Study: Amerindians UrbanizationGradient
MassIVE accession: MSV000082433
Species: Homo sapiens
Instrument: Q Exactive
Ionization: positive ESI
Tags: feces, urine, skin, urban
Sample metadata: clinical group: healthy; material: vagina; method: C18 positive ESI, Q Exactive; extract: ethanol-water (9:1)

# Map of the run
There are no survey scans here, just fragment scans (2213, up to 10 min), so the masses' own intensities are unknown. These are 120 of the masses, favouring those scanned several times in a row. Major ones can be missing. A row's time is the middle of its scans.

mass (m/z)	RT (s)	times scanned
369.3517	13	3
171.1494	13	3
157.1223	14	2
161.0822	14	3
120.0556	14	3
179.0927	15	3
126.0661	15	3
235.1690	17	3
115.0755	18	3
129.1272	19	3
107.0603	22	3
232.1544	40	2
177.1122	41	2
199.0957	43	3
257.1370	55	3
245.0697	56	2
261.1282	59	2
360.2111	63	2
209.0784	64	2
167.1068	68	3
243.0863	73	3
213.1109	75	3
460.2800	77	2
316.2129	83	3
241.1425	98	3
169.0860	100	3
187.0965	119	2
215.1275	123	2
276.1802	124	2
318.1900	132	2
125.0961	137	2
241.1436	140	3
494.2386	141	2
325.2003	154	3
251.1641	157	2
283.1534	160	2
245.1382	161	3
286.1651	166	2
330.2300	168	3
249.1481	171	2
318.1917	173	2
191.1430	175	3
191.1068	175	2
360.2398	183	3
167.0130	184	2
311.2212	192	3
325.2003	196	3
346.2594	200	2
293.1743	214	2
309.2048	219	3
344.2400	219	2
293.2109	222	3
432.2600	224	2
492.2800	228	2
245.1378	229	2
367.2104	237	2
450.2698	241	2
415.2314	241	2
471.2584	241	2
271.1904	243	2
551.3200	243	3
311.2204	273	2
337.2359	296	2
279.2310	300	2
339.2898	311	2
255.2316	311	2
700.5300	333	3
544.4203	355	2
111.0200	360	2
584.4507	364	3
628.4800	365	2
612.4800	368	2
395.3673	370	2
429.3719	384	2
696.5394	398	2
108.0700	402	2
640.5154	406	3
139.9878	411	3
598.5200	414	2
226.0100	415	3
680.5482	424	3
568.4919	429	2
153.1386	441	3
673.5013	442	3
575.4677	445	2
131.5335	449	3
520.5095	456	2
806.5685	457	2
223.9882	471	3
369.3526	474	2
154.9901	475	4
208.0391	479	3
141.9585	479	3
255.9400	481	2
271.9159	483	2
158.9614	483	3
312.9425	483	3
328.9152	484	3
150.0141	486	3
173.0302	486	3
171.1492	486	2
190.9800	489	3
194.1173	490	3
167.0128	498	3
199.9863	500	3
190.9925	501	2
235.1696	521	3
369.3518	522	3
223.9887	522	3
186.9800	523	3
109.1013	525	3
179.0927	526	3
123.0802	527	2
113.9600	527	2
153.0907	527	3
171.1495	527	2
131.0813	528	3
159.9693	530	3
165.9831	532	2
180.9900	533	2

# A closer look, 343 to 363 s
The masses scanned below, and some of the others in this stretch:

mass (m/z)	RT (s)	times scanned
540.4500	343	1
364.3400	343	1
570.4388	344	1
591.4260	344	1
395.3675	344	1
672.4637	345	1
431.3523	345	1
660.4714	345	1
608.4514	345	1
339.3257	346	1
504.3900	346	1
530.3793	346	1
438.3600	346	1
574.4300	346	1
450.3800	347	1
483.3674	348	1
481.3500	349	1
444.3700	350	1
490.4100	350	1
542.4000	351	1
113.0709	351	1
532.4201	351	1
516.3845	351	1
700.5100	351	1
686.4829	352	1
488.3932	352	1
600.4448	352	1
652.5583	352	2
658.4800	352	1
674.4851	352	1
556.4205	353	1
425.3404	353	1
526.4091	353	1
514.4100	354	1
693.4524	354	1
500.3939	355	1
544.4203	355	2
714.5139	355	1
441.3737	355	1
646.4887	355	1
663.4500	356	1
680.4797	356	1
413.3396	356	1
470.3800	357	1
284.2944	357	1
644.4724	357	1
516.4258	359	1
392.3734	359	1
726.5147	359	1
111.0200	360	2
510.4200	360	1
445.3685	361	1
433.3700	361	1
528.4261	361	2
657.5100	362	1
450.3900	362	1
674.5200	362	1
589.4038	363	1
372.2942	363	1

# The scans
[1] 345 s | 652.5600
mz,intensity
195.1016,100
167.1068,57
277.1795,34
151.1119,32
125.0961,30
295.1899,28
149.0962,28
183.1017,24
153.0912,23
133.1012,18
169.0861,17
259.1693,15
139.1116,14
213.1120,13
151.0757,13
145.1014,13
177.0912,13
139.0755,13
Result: By mass alone: 145.1014 C11H13+.

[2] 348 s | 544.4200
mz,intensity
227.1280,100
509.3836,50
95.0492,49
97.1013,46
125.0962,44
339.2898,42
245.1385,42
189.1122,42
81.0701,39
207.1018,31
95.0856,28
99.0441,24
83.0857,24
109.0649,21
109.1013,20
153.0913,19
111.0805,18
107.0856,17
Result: Tentative composition C30H58NO7+.
Peak formulas, by exact mass:
  81.0701 C6H9+
  83.0857 C6H11+
  95.0492 C6H7O+
  95.0856 C7H11+
  97.1013 C7H13+
  99.0441 C5H7O2+
  107.0856 C8H11+
  109.0649 C7H9O+
  109.1013 C8H13+
  111.0805 C7H11O+
  153.0913 C9H13O2+
  189.1122 C9H17O4+
  207.1018 C12H15O3+
  227.1280 C12H19O4+
  245.1385 C12H21O5+
  339.2898 C21H39O3+
  509.3836 C30H53O6+

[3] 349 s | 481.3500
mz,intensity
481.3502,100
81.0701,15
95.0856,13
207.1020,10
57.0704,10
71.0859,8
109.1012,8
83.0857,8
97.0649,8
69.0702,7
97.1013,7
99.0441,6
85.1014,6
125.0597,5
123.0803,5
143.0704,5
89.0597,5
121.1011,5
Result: Tentative composition C28H49O6+. Possibly formed in the source.
Peak formulas, by exact mass:
  57.0704 C4H9+
  69.0702 C5H9+
  71.0859 C5H11+
  81.0701 C6H9+
  83.0857 C6H11+
  85.1014 C6H13+
  95.0856 C7H11+
  97.0649 C6H9O+
  97.1013 C7H13+
  99.0441 C5H7O2+
  109.1012 C8H13+
  125.0597 C7H9O2+
  143.0704 C7H11O3+
  207.1020 C12H15O3+
  481.3502 C28H49O6+ precursor

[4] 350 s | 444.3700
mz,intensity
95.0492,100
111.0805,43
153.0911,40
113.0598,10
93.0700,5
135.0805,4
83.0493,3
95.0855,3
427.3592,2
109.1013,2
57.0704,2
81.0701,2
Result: Tentative composition C25H50NO5+.
Peak formulas, by exact mass:
  93.0700 C7H9+
  95.0492 C6H7O+
  111.0805 C7H11O+
  113.0598 C6H9O2+
  153.0911 C9H13O2+

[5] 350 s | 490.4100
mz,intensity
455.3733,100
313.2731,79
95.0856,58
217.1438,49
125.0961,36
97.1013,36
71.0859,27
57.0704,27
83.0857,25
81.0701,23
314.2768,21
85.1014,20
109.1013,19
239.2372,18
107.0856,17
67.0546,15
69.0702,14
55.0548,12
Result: Tentative composition C27H56NO6+.
Peak formulas, by exact mass:
  55.0548 C4H7+
  57.0704 C4H9+
  67.0546 C5H7+
  69.0702 C5H9+
  71.0859 C5H11+
  81.0701 C6H9+
  83.0857 C6H11+
  85.1014 C6H13+
  95.0856 C7H11+
  97.1013 C7H13+
  107.0856 C8H11+
  109.1013 C8H13+
  217.1438 C11H21O4+
  239.2372 C16H31O+
  313.2731 C19H37O3+
  455.3733 C27H51O5+

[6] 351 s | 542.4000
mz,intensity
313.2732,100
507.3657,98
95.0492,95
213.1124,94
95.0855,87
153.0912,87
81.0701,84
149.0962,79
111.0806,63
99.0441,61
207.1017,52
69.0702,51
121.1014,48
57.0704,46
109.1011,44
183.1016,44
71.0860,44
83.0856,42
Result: Losses from the precursor: H2O + NH3 to 507.3657. By mass alone: 109.1011 C8H13+, 95.0855 C7H11+, 83.0856 C6H11+, 81.0701 C6H9+, 71.0860 C5H11+, 69.0702 C5H9+, 57.0704 C4H9+.

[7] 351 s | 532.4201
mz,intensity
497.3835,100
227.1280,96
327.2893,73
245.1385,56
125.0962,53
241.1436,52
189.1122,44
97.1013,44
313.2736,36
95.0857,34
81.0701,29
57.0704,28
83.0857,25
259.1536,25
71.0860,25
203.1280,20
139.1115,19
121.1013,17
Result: Tentative composition C29H58NO7+.
Peak formulas, by exact mass:
  57.0704 C4H9+
  71.0860 C5H11+
  81.0701 C6H9+
  83.0857 C6H11+
  95.0857 C7H11+
  97.1013 C7H13+
  139.1115 C9H15O+
  189.1122 C9H17O4+
  203.1280 C10H19O4+
  227.1280 C12H19O4+
  241.1436 C13H21O4+
  245.1385 C12H21O5+
  259.1536 C13H23O5+
  313.2736 C19H37O3+
  327.2893 C20H39O3+
  497.3835 C29H53O6+

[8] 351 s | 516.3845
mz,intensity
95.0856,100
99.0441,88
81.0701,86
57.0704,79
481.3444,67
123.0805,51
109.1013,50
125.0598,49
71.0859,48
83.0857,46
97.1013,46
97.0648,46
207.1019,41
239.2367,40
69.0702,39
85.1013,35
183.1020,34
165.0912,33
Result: C28H54NO7+; most likely C28H50O7 as [M+NH4]+. No structure assigned.
Peak formulas, by exact mass:
  57.0704 C4H9+
  69.0702 C5H9+
  71.0859 C5H11+
  81.0701 C6H9+
  83.0857 C6H11+
  85.1013 C6H13+
  95.0856 C7H11+
  97.0648 C6H9O+
  97.1013 C7H13+
  99.0441 C5H7O2+
  109.1013 C8H13+
  125.0598 C7H9O2+
  165.0912 C10H13O2+
  183.1020 C10H15O3+
  207.1019 C12H15O3+
  239.2367 C16H31O+

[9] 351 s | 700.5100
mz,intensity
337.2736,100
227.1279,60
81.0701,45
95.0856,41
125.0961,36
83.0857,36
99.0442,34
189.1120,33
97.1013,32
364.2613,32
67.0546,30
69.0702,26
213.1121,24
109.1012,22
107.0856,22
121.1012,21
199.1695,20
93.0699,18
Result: Formula candidates: C42H70NO7+ 0.14. By mass alone: 109.1012 C8H13+, 107.0856 C8H11+, 97.1013 C7H13+, 95.0856 C7H11+, 93.0699 C7H9+, 83.0857 C6H11+, 81.0701 C6H9+, 69.0702 C5H9+, 67.0546 C5H7+.

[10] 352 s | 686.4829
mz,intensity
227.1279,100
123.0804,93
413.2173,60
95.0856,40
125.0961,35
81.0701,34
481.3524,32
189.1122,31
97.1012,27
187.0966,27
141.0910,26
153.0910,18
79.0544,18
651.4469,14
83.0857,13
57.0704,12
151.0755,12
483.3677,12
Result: Tentative composition C37H68NO10+.
Peak formulas, by exact mass:
  57.0704 C4H9+
  79.0544 C6H7+
  81.0701 C6H9+
  83.0857 C6H11+
  95.0856 C7H11+
  97.1012 C7H13+
  141.0910 C8H13O2+
  151.0755 C9H11O2+
  153.0910 C9H13O2+
  187.0966 C9H15O4+
  189.1122 C9H17O4+
  227.1279 C12H19O4+
  413.2173 C21H33O8+
  481.3524 C28H49O6+
  483.3677 C28H51O6+
  651.4469 C37H63O9+

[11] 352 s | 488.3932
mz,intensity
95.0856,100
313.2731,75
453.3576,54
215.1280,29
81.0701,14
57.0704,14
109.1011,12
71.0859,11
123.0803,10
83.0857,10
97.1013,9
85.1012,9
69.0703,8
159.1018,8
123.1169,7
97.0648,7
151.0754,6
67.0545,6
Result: Tentative composition C27H54NO6+.
Peak formulas, by exact mass:
  57.0704 C4H9+
  67.0545 C5H7+
  69.0703 C5H9+
  71.0859 C5H11+
  81.0701 C6H9+
  83.0857 C6H11+
  85.1012 C6H13+
  95.0856 C7H11+
  97.0648 C6H9O+
  97.1013 C7H13+
  109.1011 C8H13+
  123.1169 C9H15+
  151.0754 C9H11O2+
  159.1018 C8H15O3+
  215.1280 C11H19O4+
  313.2731 C19H37O3+
  453.3576 C27H49O5+

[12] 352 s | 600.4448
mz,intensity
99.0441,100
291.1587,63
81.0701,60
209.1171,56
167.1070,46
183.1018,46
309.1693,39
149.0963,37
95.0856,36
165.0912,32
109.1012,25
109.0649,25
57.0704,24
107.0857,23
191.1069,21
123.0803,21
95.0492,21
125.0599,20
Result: C33H62NO8+; most likely C33H58O8 as [M+NH4]+. No structure assigned. This scan alone may not settle the call.
Peak formulas, by exact mass:
  57.0704 C4H9+
  81.0701 C6H9+
  95.0492 C6H7O+
  95.0856 C7H11+
  99.0441 C5H7O2+
  107.0857 C8H11+
  109.0649 C7H9O+
  109.1012 C8H13+
  125.0599 C7H9O2+
  165.0912 C10H13O2+
  167.1070 C10H15O2+
  183.1018 C10H15O3+
  191.1069 C12H15O2+
  209.1171 C12H17O3+
  291.1587 C17H23O4+
  309.1693 C17H25O5+

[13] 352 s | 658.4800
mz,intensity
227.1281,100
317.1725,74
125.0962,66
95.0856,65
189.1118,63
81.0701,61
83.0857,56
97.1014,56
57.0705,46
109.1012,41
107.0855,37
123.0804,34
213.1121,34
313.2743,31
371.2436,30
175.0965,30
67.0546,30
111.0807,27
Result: Formula candidates: C36H69NO7P+ 0.53. Top candidate: [M+H]+ of C36H68NO7P. If C36H69NO7P+: fragments: 317.1725 C12H30O7P+, 313.2743 C19H37O3+, 227.1281 C12H19O4+, 213.1121 C11H17O4+, 189.1118 C9H17O4+, 175.0965 C8H15O4+, 111.0807 C7H11O+, 109.1012 C8H13+, 107.0855 C8H11+, 97.1014 C7H13+, 95.0856 C7H11+, 83.0857 C6H11+, 81.0701 C6H9+, 67.0546 C5H7+, 57.0705 C4H9+.

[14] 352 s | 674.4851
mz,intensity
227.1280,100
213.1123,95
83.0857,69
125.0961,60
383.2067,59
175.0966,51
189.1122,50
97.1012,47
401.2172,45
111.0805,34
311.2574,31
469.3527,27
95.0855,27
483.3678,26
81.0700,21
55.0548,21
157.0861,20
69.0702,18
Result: Tentative composition C36H68NO10+.
Peak formulas, by exact mass:
  55.0548 C4H7+
  69.0702 C5H9+
  81.0700 C6H9+
  83.0857 C6H11+
  95.0855 C7H11+
  97.1012 C7H13+
  111.0805 C7H11O+
  157.0861 C8H13O3+
  175.0966 C8H15O4+
  189.1122 C9H17O4+
  213.1123 C11H17O4+
  227.1280 C12H19O4+
  311.2574 C19H35O3+
  401.2172 C20H33O8+
  469.3527 C27H49O6+
  483.3678 C28H51O6+

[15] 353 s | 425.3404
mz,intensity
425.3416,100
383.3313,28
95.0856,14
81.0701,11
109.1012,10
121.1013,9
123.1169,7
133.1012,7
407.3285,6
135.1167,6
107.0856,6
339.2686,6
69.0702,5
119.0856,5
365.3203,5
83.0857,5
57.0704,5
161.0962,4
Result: Composition C29H45O2+; not identified further. This scan alone may not settle the call.
Peak formulas, by exact mass:
  57.0704 C4H9+
  69.0702 C5H9+
  81.0701 C6H9+
  83.0857 C6H11+
  95.0856 C7H11+
  107.0856 C8H11+
  109.1012 C8H13+
  119.0856 C9H11+
  123.1169 C9H15+
  135.1167 C10H15+
  161.0962 C11H13O+
  339.2686 C24H35O+
  365.3203 C27H41+
  383.3313 C27H43O+
  407.3285 C29H43O+
  425.3416 C29H45O2+ precursor

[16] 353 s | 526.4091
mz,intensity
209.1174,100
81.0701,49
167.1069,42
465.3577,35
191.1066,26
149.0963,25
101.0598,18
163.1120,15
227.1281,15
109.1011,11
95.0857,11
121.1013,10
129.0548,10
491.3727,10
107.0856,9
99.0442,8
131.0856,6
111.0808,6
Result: C30H56NO6+; most likely C30H52O6 as [M+NH4]+. No structure assigned.
Peak formulas, by exact mass:
  81.0701 C6H9+
  95.0857 C7H11+
  99.0442 C5H7O2+
  101.0598 C5H9O2+
  107.0856 C8H11+
  109.1011 C8H13+
  111.0808 C7H11O+
  129.0548 C6H9O3+
  131.0856 C10H11+
  163.1120 C11H15O+
  167.1069 C10H15O2+
  191.1066 C12H15O2+
  209.1174 C12H17O3+
  227.1281 C12H19O4+
  465.3577 C28H49O5+
  491.3727 C30H51O5+

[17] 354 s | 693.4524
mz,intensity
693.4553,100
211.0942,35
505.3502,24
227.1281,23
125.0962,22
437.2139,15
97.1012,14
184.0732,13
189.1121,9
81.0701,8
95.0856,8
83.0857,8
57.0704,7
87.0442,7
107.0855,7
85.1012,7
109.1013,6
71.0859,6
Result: By mass alone: 109.1013 C8H13+, 107.0855 C8H11+, 97.1012 C7H13+, 95.0856 C7H11+, 87.0442 C4H7O2+, 85.1012 C6H13+, 83.0857 C6H11+, 81.0701 C6H9+, 71.0859 C5H11+, 57.0704 C4H9+.

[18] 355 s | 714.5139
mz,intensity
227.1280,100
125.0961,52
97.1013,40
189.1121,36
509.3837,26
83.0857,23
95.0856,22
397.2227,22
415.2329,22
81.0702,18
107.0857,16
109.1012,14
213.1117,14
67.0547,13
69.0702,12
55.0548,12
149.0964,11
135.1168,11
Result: Tentative composition C39H72NO10+.
Peak formulas, by exact mass:
  55.0548 C4H7+
  67.0547 C5H7+
  69.0702 C5H9+
  81.0702 C6H9+
  83.0857 C6H11+
  95.0856 C7H11+
  97.1013 C7H13+
  107.0857 C8H11+
  109.1012 C8H13+
  135.1168 C10H15+
  189.1121 C9H17O4+
  213.1117 C11H17O4+
  227.1280 C12H19O4+
  397.2227 C21H33O7+
  415.2329 C21H35O8+
  509.3837 C30H53O6+

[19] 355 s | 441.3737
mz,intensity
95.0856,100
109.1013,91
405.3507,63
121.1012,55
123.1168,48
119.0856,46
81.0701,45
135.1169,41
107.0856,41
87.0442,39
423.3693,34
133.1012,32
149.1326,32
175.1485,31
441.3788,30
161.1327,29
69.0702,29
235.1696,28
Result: C30H49O2+; most likely C30H48O2 as [M+H]+. No structure assigned. Likely class: Prenol lipids. This scan alone may not settle the call.
Peak formulas, by exact mass:
  69.0702 C5H9+
  81.0701 C6H9+
  87.0442 C4H7O2+
  95.0856 C7H11+
  107.0856 C8H11+
  109.1013 C8H13+
  119.0856 C9H11+
  123.1168 C9H15+
  135.1169 C10H15+
  149.1326 C11H17+
  161.1327 C12H17+
  175.1485 C13H19+
  235.1696 C15H23O2+
  405.3507 C30H45+

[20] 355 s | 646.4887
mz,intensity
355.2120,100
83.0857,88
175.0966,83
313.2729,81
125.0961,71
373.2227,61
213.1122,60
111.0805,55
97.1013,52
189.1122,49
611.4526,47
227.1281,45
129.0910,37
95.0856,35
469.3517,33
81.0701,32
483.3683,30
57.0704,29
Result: Tentative composition C35H68NO9+.
Peak formulas, by exact mass:
  57.0704 C4H9+
  81.0701 C6H9+
  83.0857 C6H11+
  95.0856 C7H11+
  97.1013 C7H13+
  111.0805 C7H11O+
  129.0910 C7H13O2+
  175.0966 C8H15O4+
  189.1122 C9H17O4+
  213.1122 C11H17O4+
  227.1281 C12H19O4+
  313.2729 C19H37O3+
  355.2120 C19H31O6+
  373.2227 C19H33O7+
  469.3517 C27H49O6+
  483.3683 C28H51O6+
  611.4526 C35H63O8+

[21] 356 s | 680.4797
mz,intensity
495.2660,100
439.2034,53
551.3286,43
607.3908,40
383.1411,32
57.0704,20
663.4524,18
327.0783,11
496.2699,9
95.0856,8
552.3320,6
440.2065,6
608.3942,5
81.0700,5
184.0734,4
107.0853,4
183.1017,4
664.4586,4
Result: Likely Tris(2,4-di-tert-butylphenyl)phosphate, CC(C)(C)c1ccc(OP(=O)(Oc2ccc(C(C)(C)C)cc2C(C)(C)C)Oc2ccc(C(C)(C)C)cc2C(C)(C)C)c(C(C)(C)C)c1 (C42H63O4P, [M+NH4]+).
Possible structures for C42H63O4P [M+NH4]+ (probability):
  Tris(2,4-di-tert-butylphenyl)phosphate, CC(C)(C)c1ccc(OP(=O)(Oc2ccc(C(C)(C)C)cc2C(C)(C)C)Oc2ccc(C(C)(C)C)cc2C(C)(C)C)c(C(C)(C)C)c1 84%
  none of these 16%
Peak formulas, by exact mass:
  57.0704 C4H9+ (*C(C)(C)C)
  81.0700 C6H9+
  95.0856 C7H11+
  184.0734 C5H15NO4P+
  383.1411 C22H24O4P+
  439.2034 C26H32O4P+
  495.2660 C30H40O4P+
  551.3286 C34H48O4P+
  607.3908 C38H56O4P+
  663.4524 C42H64O4P+

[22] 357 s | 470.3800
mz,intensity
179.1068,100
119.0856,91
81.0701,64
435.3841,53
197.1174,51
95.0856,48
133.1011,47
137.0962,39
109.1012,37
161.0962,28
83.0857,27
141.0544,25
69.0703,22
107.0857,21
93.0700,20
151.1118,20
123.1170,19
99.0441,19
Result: By mass alone: 123.1170 C9H15+, 119.0856 C9H11+, 109.1012 C8H13+, 107.0857 C8H11+, 95.0856 C7H11+, 93.0700 C7H9+, 83.0857 C6H11+, 81.0701 C6H9+, 69.0703 C5H9+.

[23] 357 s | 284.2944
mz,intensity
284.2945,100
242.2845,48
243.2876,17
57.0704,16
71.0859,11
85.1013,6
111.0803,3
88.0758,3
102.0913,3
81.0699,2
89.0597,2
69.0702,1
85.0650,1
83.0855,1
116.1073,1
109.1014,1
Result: Tentatively N-hexadecylacetamide, CCCCCCCCCCCCCCCCNC(C)=O or a related isomer (C18H37NO, [M+H]+).
Peak formulas, by exact mass:
  57.0704 C4H9+
  71.0859 C5H11+
  85.1013 C6H13+
  88.0758 C4H10NO+
  102.0913 C5H12NO+
  111.0803 C7H11O+
  242.2845 C16H36N+
  284.2945 C18H38NO+ precursor

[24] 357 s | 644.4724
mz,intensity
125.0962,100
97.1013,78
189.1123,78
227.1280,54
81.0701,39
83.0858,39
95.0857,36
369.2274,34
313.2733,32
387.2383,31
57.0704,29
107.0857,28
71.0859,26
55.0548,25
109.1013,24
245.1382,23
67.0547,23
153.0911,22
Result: C35H66NO9+; most likely C35H62O9 as [M+NH4]+. No structure assigned. This scan alone may not settle the call.
Peak formulas, by exact mass:
  55.0548 C4H7+
  57.0704 C4H9+
  67.0547 C5H7+
  71.0859 C5H11+
  81.0701 C6H9+
  83.0858 C6H11+
  95.0857 C7H11+
  97.1013 C7H13+
  107.0857 C8H11+
  109.1013 C8H13+
  153.0911 C9H13O2+
  189.1123 C9H17O4+
  227.1280 C12H19O4+
  245.1382 C12H21O5+
  313.2733 C19H37O3+
  369.2274 C20H33O6+
  387.2383 C20H35O7+

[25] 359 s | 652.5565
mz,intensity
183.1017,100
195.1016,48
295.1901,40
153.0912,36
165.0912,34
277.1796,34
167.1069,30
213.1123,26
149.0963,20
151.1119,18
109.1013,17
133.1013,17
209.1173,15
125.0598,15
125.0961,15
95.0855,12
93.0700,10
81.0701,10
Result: By mass alone: 109.1013 C8H13+, 95.0855 C7H11+, 93.0700 C7H9+, 81.0701 C6H9+.

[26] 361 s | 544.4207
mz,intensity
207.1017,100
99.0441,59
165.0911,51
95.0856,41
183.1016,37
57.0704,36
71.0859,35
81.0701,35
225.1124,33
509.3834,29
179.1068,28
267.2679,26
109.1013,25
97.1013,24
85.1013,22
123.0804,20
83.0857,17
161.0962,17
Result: C30H58NO7+; most likely C30H54O7 as [M+NH4]+. No structure assigned.
Peak formulas, by exact mass:
  57.0704 C4H9+
  71.0859 C5H11+
  81.0701 C6H9+
  83.0857 C6H11+
  85.1013 C6H13+
  95.0856 C7H11+
  97.1013 C7H13+
  99.0441 C5H7O2+
  109.1013 C8H13+
  161.0962 C11H13O+
  165.0911 C10H13O2+
  179.1068 C11H15O2+
  183.1016 C10H15O3+
  207.1017 C12H15O3+
  225.1124 C12H17O4+
  267.2679 C18H35O+
  509.3834 C30H53O6+

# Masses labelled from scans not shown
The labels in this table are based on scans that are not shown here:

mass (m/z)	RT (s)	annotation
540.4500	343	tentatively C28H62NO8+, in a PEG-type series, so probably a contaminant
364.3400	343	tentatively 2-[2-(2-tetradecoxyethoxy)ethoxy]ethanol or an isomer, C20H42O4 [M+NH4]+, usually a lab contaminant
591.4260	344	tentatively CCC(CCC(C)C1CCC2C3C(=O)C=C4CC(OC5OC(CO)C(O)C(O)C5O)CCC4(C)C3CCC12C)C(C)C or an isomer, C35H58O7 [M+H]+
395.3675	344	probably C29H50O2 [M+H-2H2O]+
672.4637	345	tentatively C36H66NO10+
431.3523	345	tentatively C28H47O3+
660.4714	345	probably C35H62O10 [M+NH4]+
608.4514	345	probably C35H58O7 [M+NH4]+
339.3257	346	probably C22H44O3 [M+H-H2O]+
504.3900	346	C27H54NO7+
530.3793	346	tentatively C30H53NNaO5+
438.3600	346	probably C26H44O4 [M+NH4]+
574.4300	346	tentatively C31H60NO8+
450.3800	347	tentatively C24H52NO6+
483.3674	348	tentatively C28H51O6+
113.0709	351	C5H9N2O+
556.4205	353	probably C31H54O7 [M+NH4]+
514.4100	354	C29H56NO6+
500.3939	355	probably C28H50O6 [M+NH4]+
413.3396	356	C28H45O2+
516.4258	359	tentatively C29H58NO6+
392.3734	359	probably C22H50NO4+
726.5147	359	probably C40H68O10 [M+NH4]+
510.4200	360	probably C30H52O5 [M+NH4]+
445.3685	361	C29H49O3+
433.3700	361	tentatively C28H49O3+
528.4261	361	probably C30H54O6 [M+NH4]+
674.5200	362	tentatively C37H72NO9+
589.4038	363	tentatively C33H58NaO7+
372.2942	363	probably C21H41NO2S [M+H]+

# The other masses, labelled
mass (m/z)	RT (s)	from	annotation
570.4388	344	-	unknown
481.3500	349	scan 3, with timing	probably [M+H-H2O]+ of the molecule that gives 516.3845 (C28H50O7)
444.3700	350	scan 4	tentatively C25H50NO5+
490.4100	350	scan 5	tentatively C27H56NO6+
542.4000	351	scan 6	unknown
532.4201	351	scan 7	tentatively C29H58NO7+
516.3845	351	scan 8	probably C28H50O7 [M+NH4]+
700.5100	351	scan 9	unknown
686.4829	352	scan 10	tentatively C37H68NO10+
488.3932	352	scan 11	tentatively C27H54NO6+
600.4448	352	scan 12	probably C33H58O8 [M+NH4]+
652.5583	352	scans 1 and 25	unknown
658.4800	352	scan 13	unknown
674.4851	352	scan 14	tentatively C36H68NO10+
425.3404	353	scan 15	probably C29H45O2+
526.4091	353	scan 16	probably C30H52O6 [M+NH4]+
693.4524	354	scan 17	unknown
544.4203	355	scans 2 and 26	probably C30H54O7 [M+NH4]+
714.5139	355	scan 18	tentatively C39H72NO10+
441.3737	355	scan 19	probably C30H48O2 [M+H]+
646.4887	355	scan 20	tentatively C35H68NO9+
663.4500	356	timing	probably [M+H]+ of the molecule that gives 680.4797 (likely Tris(2,4-di-tert-butylphenyl)phosphate), usually a lab contaminant
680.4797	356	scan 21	likely Tris(2,4-di-tert-butylphenyl)phosphate, C42H63O4P [M+NH4]+, usually a lab contaminant
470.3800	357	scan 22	unknown
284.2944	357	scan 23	tentatively N-hexadecylacetamide or an isomer, C18H37NO [M+H]+
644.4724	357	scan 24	probably C35H62O9 [M+NH4]+
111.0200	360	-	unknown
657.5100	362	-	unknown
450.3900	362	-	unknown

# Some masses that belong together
- At 351 s, 2 masses probably come from one molecule, C28H50O7: 516.3845 [M+NH4]+ and 481.3500 [M+H-H2O]+.
- At 356 s, 2 masses probably come from one molecule, likely Tris(2,4-di-tert-butylphenyl)phosphate (C42H63O4P), usually a lab contaminant: 680.4797 [M+NH4]+ and 663.4500 [M+H]+.